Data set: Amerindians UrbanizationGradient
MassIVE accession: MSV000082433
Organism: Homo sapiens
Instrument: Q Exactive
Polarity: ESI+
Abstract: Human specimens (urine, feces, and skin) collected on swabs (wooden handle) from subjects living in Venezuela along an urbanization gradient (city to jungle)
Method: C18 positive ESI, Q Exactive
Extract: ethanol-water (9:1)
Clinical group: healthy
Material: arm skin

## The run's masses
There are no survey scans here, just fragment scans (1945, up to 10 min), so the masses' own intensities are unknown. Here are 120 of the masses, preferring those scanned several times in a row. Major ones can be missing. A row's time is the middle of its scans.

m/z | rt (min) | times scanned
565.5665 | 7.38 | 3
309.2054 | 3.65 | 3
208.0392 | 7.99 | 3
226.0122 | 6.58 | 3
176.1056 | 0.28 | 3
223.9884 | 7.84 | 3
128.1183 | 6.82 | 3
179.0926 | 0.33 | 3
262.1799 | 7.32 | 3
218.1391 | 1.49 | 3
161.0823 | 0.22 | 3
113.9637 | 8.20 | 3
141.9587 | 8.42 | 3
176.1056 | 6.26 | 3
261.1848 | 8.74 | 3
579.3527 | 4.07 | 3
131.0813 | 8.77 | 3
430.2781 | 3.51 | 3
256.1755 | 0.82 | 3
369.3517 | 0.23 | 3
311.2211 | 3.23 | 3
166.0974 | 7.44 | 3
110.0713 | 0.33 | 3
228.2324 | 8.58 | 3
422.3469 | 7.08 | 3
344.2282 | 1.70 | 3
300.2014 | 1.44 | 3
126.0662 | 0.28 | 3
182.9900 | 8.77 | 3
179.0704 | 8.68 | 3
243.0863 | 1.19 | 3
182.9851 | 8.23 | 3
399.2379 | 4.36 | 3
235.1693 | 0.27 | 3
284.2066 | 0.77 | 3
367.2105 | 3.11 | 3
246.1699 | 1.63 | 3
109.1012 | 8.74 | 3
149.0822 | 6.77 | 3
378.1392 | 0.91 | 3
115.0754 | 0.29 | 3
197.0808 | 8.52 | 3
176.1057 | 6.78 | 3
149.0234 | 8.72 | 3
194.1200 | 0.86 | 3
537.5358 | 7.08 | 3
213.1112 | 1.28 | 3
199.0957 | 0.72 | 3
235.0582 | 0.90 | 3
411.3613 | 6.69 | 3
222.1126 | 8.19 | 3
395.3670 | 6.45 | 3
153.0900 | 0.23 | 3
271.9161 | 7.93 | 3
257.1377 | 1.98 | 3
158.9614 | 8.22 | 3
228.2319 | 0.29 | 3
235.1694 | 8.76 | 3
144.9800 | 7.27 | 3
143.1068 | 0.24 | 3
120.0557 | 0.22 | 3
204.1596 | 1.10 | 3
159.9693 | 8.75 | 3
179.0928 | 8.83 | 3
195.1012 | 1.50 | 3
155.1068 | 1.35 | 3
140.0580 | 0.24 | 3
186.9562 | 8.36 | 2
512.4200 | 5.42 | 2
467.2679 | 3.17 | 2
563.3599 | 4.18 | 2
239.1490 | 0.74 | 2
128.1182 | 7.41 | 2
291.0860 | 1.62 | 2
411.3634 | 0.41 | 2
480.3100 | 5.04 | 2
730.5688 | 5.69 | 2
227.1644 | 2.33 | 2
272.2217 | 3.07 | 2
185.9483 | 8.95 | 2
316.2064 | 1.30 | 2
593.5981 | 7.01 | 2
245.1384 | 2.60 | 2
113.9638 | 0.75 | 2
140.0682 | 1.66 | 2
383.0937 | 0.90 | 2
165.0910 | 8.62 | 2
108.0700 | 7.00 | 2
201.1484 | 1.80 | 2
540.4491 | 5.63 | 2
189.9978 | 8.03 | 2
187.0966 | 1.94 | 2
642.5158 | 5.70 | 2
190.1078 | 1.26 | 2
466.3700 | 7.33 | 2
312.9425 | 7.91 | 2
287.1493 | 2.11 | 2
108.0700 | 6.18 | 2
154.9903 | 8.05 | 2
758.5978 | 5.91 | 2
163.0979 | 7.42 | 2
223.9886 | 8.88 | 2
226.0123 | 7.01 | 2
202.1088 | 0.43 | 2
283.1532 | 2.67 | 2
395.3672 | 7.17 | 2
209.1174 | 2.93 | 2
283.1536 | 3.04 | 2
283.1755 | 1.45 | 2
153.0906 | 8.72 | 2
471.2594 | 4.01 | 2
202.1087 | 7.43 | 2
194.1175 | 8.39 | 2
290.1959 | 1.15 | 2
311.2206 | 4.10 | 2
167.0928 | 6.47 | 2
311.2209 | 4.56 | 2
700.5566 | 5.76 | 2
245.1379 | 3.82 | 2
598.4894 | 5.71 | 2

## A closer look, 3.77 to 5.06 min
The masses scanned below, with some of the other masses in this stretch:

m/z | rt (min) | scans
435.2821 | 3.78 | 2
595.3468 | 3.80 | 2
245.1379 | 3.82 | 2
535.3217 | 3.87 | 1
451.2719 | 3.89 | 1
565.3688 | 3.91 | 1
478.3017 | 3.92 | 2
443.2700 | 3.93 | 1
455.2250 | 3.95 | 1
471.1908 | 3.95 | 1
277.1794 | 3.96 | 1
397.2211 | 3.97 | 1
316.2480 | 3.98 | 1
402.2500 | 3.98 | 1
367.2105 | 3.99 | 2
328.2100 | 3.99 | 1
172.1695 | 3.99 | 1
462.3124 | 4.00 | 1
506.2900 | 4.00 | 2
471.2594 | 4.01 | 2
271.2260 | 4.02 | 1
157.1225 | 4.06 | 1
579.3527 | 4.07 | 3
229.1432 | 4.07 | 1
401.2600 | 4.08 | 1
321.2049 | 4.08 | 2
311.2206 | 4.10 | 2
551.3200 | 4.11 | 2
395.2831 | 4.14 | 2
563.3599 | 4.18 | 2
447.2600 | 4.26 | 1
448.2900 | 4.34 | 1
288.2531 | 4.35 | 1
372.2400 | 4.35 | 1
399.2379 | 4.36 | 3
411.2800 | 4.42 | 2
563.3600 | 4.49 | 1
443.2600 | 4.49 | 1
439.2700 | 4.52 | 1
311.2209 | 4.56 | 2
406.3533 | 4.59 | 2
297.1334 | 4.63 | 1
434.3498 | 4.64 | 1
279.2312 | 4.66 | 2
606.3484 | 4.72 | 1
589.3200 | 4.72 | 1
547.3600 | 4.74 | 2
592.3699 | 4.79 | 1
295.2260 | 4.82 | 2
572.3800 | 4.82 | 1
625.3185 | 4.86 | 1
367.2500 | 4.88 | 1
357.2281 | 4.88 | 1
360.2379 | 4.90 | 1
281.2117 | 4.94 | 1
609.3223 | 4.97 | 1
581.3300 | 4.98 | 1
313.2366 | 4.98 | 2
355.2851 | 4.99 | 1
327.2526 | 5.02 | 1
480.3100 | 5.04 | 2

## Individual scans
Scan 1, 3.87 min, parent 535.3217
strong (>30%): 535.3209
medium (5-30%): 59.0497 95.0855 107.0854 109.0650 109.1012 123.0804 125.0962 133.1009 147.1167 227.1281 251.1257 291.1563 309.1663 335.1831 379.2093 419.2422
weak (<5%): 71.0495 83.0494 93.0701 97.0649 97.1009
The ion is C25H47N2O10+. Another ion of the same compound would help confirm this. Estimated probability 0.94.
Annotated peaks: m/z 59.0497 C3H7O+; m/z 71.0495 C4H7O+; m/z 83.0494 C5H7O+; m/z 93.0701 C7H9+; m/z 95.0855 C7H11+; m/z 97.0649 C6H9O+; m/z 97.1009 C7H13+; m/z 107.0854 C8H11+; m/z 109.0650 C7H9O+; m/z 109.1012 C8H13+; m/z 133.1009 C10H13+; m/z 147.1167 C11H15+; m/z 227.1281 C12H19O4+; m/z 291.1563 C12H23N2O6+; m/z 309.1663 C12H25N2O7+; m/z 335.1831 C14H27N2O7+; m/z 379.2093 C16H31N2O8+; m/z 419.2422 C24H35O6+; m/z 535.3209 precursor

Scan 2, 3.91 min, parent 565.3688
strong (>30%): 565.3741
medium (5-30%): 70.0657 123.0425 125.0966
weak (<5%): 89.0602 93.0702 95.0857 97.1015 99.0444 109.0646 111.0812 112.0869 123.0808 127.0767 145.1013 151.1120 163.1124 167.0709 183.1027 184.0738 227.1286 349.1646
Low-mass fragments fit 163.1124 C11H15O+, 151.1120 C10H15O+, 145.1013 C11H13+, 112.0869 C5H10N3+, 111.0812 C7H11O+, 99.0444 C5H7O2+, 97.1015 C7H13+, 95.0857 C7H11+, 93.0702 C7H9+, 89.0602 C4H9O2+, 70.0657 C4H8N+. Commonly read as 89.0602 (polyethylene glycol unit), 70.0657 (proline immonium), though other structures fit. No confident formula. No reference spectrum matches.

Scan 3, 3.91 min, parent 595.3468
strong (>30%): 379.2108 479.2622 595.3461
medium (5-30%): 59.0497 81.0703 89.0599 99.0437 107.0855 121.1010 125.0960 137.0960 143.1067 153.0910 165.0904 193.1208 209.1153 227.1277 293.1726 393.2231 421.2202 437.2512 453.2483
Ion C30H52NaO10+, likely [M+Na]+ of C30H52O10; structure open. A better scan would help confirm this. Estimated probability 0.73.
Annotated peaks: m/z 59.0497 C3H7O+; m/z 81.0703 C6H9+; m/z 89.0599 C4H9O2+; m/z 99.0437 C5H7O2+; m/z 107.0855 C8H11+; m/z 137.0960 C9H13O+; m/z 143.1067 C8H15O2+; m/z 153.0910 C9H13O2+; m/z 165.0904 C10H13O2+; m/z 193.1208 C10H18NaO2+; m/z 209.1153 C10H18NaO3+; m/z 227.1277 C12H19O4+; m/z 293.1726 C15H26NaO4+; m/z 393.2231 C20H34NaO6+; m/z 421.2202 C21H34NaO7+; m/z 437.2512 C22H38NaO7+; m/z 479.2622 C24H40NaO8+; m/z 595.3461 precursor

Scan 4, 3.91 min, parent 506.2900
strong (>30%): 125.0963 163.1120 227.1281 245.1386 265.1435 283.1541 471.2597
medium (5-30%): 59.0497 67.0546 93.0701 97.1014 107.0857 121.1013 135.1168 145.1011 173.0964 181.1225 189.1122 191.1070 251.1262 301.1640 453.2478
Low-mass fragments fit 145.1011 C11H13+, 135.1168 C10H15+, 107.0857 C8H11+, 97.1014 C7H13+, 93.0701 C7H9+, 67.0546 C5H7+, 59.0497 C3H7O+. No confident formula. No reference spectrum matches.

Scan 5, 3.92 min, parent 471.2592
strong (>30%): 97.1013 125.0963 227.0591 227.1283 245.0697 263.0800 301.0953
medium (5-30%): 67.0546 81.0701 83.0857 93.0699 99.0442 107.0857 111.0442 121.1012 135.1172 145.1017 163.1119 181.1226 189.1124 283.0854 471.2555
Ion C24H39O9+, likely [M+H]+ of C24H38O9; structure open. Estimated probability 0.75.
Annotated peaks: m/z 67.0546 C5H7+; m/z 81.0701 C6H9+; m/z 83.0857 C6H11+; m/z 93.0699 C7H9+; m/z 97.1013 C7H13+; m/z 99.0442 C5H7O2+; m/z 107.0857 C8H11+; m/z 111.0442 C6H7O2+; m/z 135.1172 C10H15+; m/z 145.1017 C11H13+; m/z 163.1119 C11H15O+; m/z 181.1226 C11H17O2+; m/z 189.1124 C9H17O4+; m/z 227.1283 C12H19O4+; m/z 471.2555 precursor

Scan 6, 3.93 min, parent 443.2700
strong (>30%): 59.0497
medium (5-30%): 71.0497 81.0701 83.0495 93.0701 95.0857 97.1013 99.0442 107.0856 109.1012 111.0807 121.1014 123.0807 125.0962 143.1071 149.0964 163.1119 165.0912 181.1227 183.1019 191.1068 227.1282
Low-mass fragments fit 149.0964 C10H13O+, 143.1071 C8H15O2+, 111.0807 C7H11O+, 109.1012 C8H13+, 107.0856 C8H11+, 97.1013 C7H13+, 95.0857 C7H11+, 93.0701 C7H9+, 83.0495 C5H7O+, 81.0701 C6H9+, 71.0497 C4H7O+, 59.0497 C3H7O+. Formula candidates: C29H35N2O2+ 0.25. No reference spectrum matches.

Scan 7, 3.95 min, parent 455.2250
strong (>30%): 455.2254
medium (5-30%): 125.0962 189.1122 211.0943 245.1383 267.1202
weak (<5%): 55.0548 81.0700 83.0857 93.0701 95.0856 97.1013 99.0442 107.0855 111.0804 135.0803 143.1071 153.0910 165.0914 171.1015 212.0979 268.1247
Tentative composition C21H36NaO9+.
Annotated peaks: m/z 83.0857 C6H11+; m/z 97.1013 C7H13+; m/z 107.0855 C8H11+; m/z 171.1015 C9H15O3+; m/z 189.1122 C9H17O4+; m/z 211.0943 C9H16NaO4+; m/z 245.1383 C12H21O5+; m/z 267.1202 C12H20NaO5+; m/z 455.2254 precursor

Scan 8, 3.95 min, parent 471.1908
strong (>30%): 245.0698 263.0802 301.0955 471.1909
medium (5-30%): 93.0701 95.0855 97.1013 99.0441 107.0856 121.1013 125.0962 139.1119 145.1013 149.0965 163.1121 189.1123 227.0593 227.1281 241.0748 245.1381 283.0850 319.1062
Low-mass fragments fit 163.1121 C11H15O+, 149.0965 C10H13O+, 145.1013 C11H13+, 107.0856 C8H11+, 97.1013 C7H13+, 95.0855 C7H11+, 93.0701 C7H9+. Formula candidates: C28H27N2O5+ 0.10. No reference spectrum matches.

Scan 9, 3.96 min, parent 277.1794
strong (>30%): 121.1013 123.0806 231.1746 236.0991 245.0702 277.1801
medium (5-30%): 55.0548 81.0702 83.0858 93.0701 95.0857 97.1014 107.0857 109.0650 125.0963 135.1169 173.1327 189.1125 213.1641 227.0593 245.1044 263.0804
The ion is C17H25O3+. Estimated probability 1.00.
Annotated peaks: m/z 55.0548 C4H7+; m/z 81.0702 C6H9+; m/z 83.0858 C6H11+; m/z 93.0701 C7H9+; m/z 95.0857 C7H11+; m/z 97.1014 C7H13+; m/z 107.0857 C8H11+; m/z 109.0650 C7H9O+; m/z 135.1169 C10H15+; m/z 173.1327 C13H17+; m/z 213.1641 C16H21+ (CH2O2 + H2O lost); m/z 231.1746 C16H23O+ (CH2O2 lost); m/z 277.1801 precursor
Structure candidates for C17H24O3 [M+H]+, most likely first: 13-Keto-8(14)-Podocarpen-18-oic acid, CC1(C(=O)O)CCCC2(C)C3CCC(=O)C=C3CCC12, p=0.44; other, p=0.56

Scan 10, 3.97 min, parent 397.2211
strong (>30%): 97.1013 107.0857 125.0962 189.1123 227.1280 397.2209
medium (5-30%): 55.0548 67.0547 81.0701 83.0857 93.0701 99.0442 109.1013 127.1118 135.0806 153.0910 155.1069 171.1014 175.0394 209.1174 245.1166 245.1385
Tentative composition C19H34NaO7+. Another ion of the same compound would help confirm this. Estimated probability 0.57.
Annotated peaks: m/z 55.0548 C4H7+; m/z 67.0547 C5H7+; m/z 81.0701 C6H9+; m/z 83.0857 C6H11+; m/z 93.0701 C7H9+; m/z 97.1013 C7H13+; m/z 99.0442 C5H7O2+; m/z 107.0857 C8H11+; m/z 109.1013 C8H13+; m/z 127.1118 C8H15O+; m/z 135.0806 C9H11O+; m/z 153.0910 C9H13O2+; m/z 155.1069 C9H15O2+; m/z 171.1014 C9H15O3+; m/z 175.0394 C10H7O3+; m/z 189.1123 C9H17O4+; m/z 209.1174 C12H17O3+; m/z 227.1280 C12H19O4+; m/z 245.1385 C12H21O5+; m/z 397.2209 precursor

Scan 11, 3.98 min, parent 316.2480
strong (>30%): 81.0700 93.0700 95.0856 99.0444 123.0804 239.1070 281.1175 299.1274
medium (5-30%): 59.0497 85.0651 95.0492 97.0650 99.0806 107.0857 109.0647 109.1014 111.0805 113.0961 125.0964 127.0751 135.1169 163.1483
Ion C17H34NO4+, likely [M+NH4]+ of C17H30O4; structure open. Estimated probability 0.77.
Annotated peaks: m/z 59.0497 C3H7O+; m/z 81.0700 C6H9+; m/z 85.0651 C5H9O+; m/z 93.0700 C7H9+; m/z 95.0492 C6H7O+; m/z 95.0856 C7H11+; m/z 97.0650 C6H9O+; m/z 99.0444 C5H7O2+; m/z 99.0806 C6H11O+; m/z 107.0857 C8H11+; m/z 109.0647 C7H9O+; m/z 109.1014 C8H13+; m/z 111.0805 C7H11O+; m/z 113.0961 C7H13O+; m/z 127.0751 C7H11O2+; m/z 135.1169 C10H15+; m/z 163.1483 C12H19+

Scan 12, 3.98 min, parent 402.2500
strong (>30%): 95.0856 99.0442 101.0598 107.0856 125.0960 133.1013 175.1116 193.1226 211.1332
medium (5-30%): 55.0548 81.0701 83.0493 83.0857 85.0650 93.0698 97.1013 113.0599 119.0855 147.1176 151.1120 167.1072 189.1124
Ion C20H36NO7+, likely [M+NH4]+ of C20H32O7; structure open. Estimated probability 0.78.
Annotated peaks: m/z 55.0548 C4H7+; m/z 81.0701 C6H9+; m/z 83.0493 C5H7O+; m/z 83.0857 C6H11+; m/z 85.0650 C5H9O+; m/z 93.0698 C7H9+; m/z 95.0856 C7H11+; m/z 97.1013 C7H13+; m/z 99.0442 C5H7O2+; m/z 101.0598 C5H9O2+; m/z 107.0856 C8H11+; m/z 113.0599 C6H9O2+; m/z 119.0855 C9H11+; m/z 133.1013 C10H13+; m/z 147.1176 C11H15+; m/z 151.1120 C10H15O+; m/z 167.1072 C10H15O2+; m/z 175.1116 C12H15O+; m/z 189.1124 C9H17O4+; m/z 193.1226 C12H17O2+; m/z 211.1332 C12H19O3+

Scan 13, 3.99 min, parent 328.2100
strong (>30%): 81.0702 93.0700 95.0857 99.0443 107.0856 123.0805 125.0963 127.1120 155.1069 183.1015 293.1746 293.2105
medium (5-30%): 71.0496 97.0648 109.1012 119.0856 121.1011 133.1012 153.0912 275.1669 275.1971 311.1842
Tentative composition C17H30NO5+. Estimated probability 0.59.
Annotated peaks: m/z 71.0496 C4H7O+; m/z 81.0702 C6H9+; m/z 93.0700 C7H9+; m/z 95.0857 C7H11+; m/z 97.0648 C6H9O+; m/z 99.0443 C5H7O2+; m/z 107.0856 C8H11+; m/z 109.1012 C8H13+; m/z 119.0856 C9H11+; m/z 127.1120 C8H15O+; m/z 133.1012 C10H13+; m/z 153.0912 C9H13O2+; m/z 155.1069 C9H15O2+; m/z 183.1015 C10H15O3+; m/z 293.1746 C17H25O4+ (H2O + NH3 lost); m/z 311.1842 C17H27O5+ (NH3 lost)

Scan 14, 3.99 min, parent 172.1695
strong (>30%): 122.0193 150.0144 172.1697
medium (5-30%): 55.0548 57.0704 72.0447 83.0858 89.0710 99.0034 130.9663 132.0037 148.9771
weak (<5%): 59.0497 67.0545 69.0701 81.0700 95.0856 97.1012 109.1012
The ion is C10H22NO+. Much of the strong signal is not assigned to this ion.

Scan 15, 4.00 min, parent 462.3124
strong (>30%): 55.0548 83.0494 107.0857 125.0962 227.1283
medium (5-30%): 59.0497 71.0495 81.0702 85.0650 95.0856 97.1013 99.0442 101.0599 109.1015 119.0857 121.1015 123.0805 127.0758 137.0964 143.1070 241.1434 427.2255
Low-mass fragments fit 143.1070 C8H15O2+, 137.0964 C9H13O+, 127.0758 C7H11O2+, 119.0857 C9H11+, 109.1015 C8H13+, 107.0857 C8H11+, 101.0599 C5H9O2+, 97.1013 C7H13+, 95.0856 C7H11+, 85.0650 C5H9O+, 83.0494 C5H7O+, 81.0702 C6H9+, 71.0495 C4H7O+, 59.0497 C3H7O+, 55.0548 C4H7+. No confident formula. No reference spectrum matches.

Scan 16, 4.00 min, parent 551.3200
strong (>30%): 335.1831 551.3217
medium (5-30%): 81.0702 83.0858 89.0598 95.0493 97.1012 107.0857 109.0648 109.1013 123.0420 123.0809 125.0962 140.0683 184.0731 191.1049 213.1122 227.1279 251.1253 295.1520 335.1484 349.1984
Low-mass fragments fit 109.1013 C8H13+, 107.0857 C8H11+, 97.1012 C7H13+, 89.0598 C4H9O2+, 83.0858 C6H11+, 81.0702 C6H9+. Commonly read as 89.0598 (polyethylene glycol unit), though other structures fit. No confident formula. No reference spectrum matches.

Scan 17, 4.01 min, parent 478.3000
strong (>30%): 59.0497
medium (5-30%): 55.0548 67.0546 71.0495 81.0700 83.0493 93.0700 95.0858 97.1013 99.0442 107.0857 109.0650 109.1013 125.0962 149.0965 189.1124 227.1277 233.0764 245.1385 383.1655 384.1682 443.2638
Ion C23H44NO9+, likely [M+NH4]+ of C23H40O9; structure open. Estimated probability 0.85.
Annotated peaks: m/z 55.0548 C4H7+; m/z 59.0497 C3H7O+; m/z 67.0546 C5H7+; m/z 71.0495 C4H7O+; m/z 81.0700 C6H9+; m/z 83.0493 C5H7O+; m/z 93.0700 C7H9+; m/z 95.0858 C7H11+; m/z 97.1013 C7H13+; m/z 99.0442 C5H7O2+; m/z 107.0857 C8H11+; m/z 109.0650 C7H9O+; m/z 109.1013 C8H13+; m/z 149.0965 C10H13O+; m/z 189.1124 C9H17O4+; m/z 227.1277 C12H19O4+; m/z 245.1385 C12H21O5+; m/z 443.2638 C23H39O8+ (H2O + NH3 lost)

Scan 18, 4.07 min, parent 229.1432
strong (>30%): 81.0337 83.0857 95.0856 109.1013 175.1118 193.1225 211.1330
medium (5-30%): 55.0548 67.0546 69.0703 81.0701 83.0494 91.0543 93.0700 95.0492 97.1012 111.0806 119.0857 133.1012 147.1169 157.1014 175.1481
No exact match. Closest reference: Dodecanedioic acid, O=C(O)CCCCCCCCCCC(=O)O ([M+H]+ 231.1591), shifted by -2.0157 (-H2). Likely C12H20O4, observed as [M+H]+. Treat the relationship as a lead only.
Annotated peaks: m/z 55.0548 C4H7+; m/z 67.0546 C5H7+; m/z 69.0703 C5H9+; m/z 81.0337 C5H5O+; m/z 81.0701 C6H9+; m/z 83.0494 C5H7O+; m/z 83.0857 C6H11+; m/z 91.0543 C7H7+; m/z 93.0700 C7H9+; m/z 95.0492 C6H7O+; m/z 95.0856 C7H11+; m/z 97.1012 C7H13+; m/z 109.1013 C8H13+; m/z 111.0806 C7H11O+; m/z 119.0857 C9H11+; m/z 133.1012 C10H13+; m/z 147.1169 C11H15+; m/z 157.1014 C12H13+; m/z 175.1118 C12H15O+ (3 H2O lost); m/z 193.1225 C12H17O2+ (2 H2O lost); m/z 211.1330 C12H19O3+ (H2O lost)

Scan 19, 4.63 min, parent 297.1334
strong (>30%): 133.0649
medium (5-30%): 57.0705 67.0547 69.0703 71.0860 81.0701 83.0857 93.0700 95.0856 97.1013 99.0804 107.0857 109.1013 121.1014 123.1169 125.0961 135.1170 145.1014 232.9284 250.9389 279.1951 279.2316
The ion is C15H21O6+. Estimated probability 0.99.
Annotated peaks: m/z 57.0705 C4H9+; m/z 67.0547 C5H7+; m/z 69.0703 C5H9+; m/z 71.0860 C5H11+; m/z 81.0701 C6H9+; m/z 83.0857 C6H11+; m/z 93.0700 C7H9+; m/z 95.0856 C7H11+; m/z 97.1013 C7H13+; m/z 99.0804 C6H11O+; m/z 107.0857 C8H11+; m/z 109.1013 C8H13+; m/z 123.1169 C9H15+; m/z 133.0649 C9H9O+; m/z 135.1170 C10H15+; m/z 145.1014 C11H13+

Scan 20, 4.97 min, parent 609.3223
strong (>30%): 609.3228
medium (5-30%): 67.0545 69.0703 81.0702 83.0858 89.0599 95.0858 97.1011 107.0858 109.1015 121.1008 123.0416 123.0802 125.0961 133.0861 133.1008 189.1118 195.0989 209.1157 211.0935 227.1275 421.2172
Ion C30H50NaO11+, likely [M+Na]+ of C30H50O11; structure open. Estimated probability 0.90. Class: Glycerolipids. Another ion of the same compound would help confirm this.
Annotated peaks: m/z 67.0545 C5H7+; m/z 69.0703 C5H9+; m/z 81.0702 C6H9+; m/z 83.0858 C6H11+; m/z 89.0599 C4H9O2+; m/z 95.0858 C7H11+; m/z 97.1011 C7H13+; m/z 107.0858 C8H11+; m/z 109.1015 C8H13+; m/z 123.0416 C5H8NaO2+; m/z 133.0861 C6H13O3+; m/z 133.1008 C10H13+; m/z 189.1118 C9H17O4+; m/z 195.0989 C9H16NaO3+; m/z 209.1157 C10H18NaO3+; m/z 211.0935 C9H16NaO4+; m/z 227.1275 C12H19O4+; m/z 609.3228 precursor

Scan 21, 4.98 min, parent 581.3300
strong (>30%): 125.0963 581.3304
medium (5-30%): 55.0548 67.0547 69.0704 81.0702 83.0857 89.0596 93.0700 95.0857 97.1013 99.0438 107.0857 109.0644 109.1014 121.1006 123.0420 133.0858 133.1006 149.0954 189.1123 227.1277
Tentative composition C29H50NaO10+. Another ion of the same compound would help confirm this. Estimated probability 0.51.
Annotated peaks: m/z 55.0548 C4H7+; m/z 67.0547 C5H7+; m/z 69.0704 C5H9+; m/z 81.0702 C6H9+; m/z 83.0857 C6H11+; m/z 89.0596 C4H9O2+; m/z 93.0700 C7H9+; m/z 95.0857 C7H11+; m/z 97.1013 C7H13+; m/z 99.0438 C5H7O2+; m/z 107.0857 C8H11+; m/z 109.0644 C7H9O+; m/z 109.1014 C8H13+; m/z 123.0420 C5H8NaO2+; m/z 133.0858 C6H13O3+; m/z 133.1006 C10H13+; m/z 149.0954 C10H13O+; m/z 189.1123 C9H17O4+; m/z 227.1277 C12H19O4+; m/z 581.3304 precursor

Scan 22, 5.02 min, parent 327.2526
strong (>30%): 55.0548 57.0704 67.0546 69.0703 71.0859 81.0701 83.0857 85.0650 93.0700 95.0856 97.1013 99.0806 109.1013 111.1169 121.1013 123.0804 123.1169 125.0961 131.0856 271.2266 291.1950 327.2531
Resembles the [M+H]+ spectrum of FA 18:1 (m/z 283.2632); the precursor differs by +CO2. That gives C19H34O4 ([M+H]+). Treat the relationship as a lead only.
Annotated peaks: m/z 55.0548 C4H7+; m/z 57.0704 C4H9+; m/z 67.0546 C5H7+; m/z 69.0703 C5H9+; m/z 71.0859 C5H11+; m/z 81.0701 C6H9+; m/z 83.0857 C6H11+; m/z 85.0650 C5H9O+; m/z 93.0700 C7H9+; m/z 95.0856 C7H11+; m/z 97.1013 C7H13+; m/z 99.0806 C6H11O+; m/z 109.1013 C8H13+; m/z 111.1169 C8H15+; m/z 123.1169 C9H15+; m/z 327.2531 precursor

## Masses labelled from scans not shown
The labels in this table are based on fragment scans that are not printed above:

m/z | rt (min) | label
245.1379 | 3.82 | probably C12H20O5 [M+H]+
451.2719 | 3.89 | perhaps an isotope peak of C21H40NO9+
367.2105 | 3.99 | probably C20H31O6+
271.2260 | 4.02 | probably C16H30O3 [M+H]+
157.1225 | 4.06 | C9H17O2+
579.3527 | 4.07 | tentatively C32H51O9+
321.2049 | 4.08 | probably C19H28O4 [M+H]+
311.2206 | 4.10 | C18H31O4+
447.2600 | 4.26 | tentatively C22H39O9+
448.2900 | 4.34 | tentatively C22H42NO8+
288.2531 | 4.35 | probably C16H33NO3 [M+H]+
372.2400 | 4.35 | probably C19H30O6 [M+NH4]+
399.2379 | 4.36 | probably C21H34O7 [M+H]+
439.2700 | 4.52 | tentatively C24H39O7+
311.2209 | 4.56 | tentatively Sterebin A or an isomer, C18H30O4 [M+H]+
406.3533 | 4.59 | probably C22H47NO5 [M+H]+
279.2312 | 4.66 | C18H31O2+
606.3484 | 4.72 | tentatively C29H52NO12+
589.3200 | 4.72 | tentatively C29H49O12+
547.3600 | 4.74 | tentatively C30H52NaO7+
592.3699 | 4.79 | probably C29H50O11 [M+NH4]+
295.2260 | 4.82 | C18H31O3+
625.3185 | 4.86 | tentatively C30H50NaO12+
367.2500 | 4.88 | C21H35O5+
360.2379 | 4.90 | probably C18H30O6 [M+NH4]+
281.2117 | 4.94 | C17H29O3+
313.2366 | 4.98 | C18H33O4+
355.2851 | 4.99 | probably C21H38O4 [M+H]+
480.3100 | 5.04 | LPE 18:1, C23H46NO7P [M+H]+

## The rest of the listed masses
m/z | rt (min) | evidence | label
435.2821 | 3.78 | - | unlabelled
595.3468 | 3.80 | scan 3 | probably C30H52O10 [M+Na]+
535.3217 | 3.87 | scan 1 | probably C25H47N2O10+
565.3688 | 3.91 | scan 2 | unlabelled
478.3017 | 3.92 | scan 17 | probably C23H40O9 [M+NH4]+
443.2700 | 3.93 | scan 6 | unlabelled
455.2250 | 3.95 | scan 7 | tentatively C21H36NaO9+
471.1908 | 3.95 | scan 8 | unlabelled
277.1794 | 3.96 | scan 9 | C17H25O3+
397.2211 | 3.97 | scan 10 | tentatively C19H34NaO7+
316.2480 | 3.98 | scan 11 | probably C17H30O4 [M+NH4]+
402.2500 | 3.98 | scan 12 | probably C20H32O7 [M+NH4]+
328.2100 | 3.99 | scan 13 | tentatively C17H30NO5+
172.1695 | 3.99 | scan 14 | probably C10H22NO+ (the spectrum may be mixed)
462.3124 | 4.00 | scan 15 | unlabelled
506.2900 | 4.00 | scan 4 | unlabelled
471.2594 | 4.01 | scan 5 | probably C24H38O9 [M+H]+
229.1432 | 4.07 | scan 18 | probably C12H20O4 [M+H]+
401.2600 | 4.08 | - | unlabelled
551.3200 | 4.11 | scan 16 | unlabelled
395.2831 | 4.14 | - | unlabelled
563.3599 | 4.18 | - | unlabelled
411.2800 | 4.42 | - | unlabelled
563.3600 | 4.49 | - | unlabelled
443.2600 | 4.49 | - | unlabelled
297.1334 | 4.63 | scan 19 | C15H21O6+
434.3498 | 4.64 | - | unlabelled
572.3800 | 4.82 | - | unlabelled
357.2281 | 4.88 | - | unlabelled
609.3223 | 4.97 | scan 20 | probably C30H50O11 [M+Na]+
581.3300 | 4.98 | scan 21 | tentatively C29H50NaO10+
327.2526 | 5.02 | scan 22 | probably C19H34O4 [M+H]+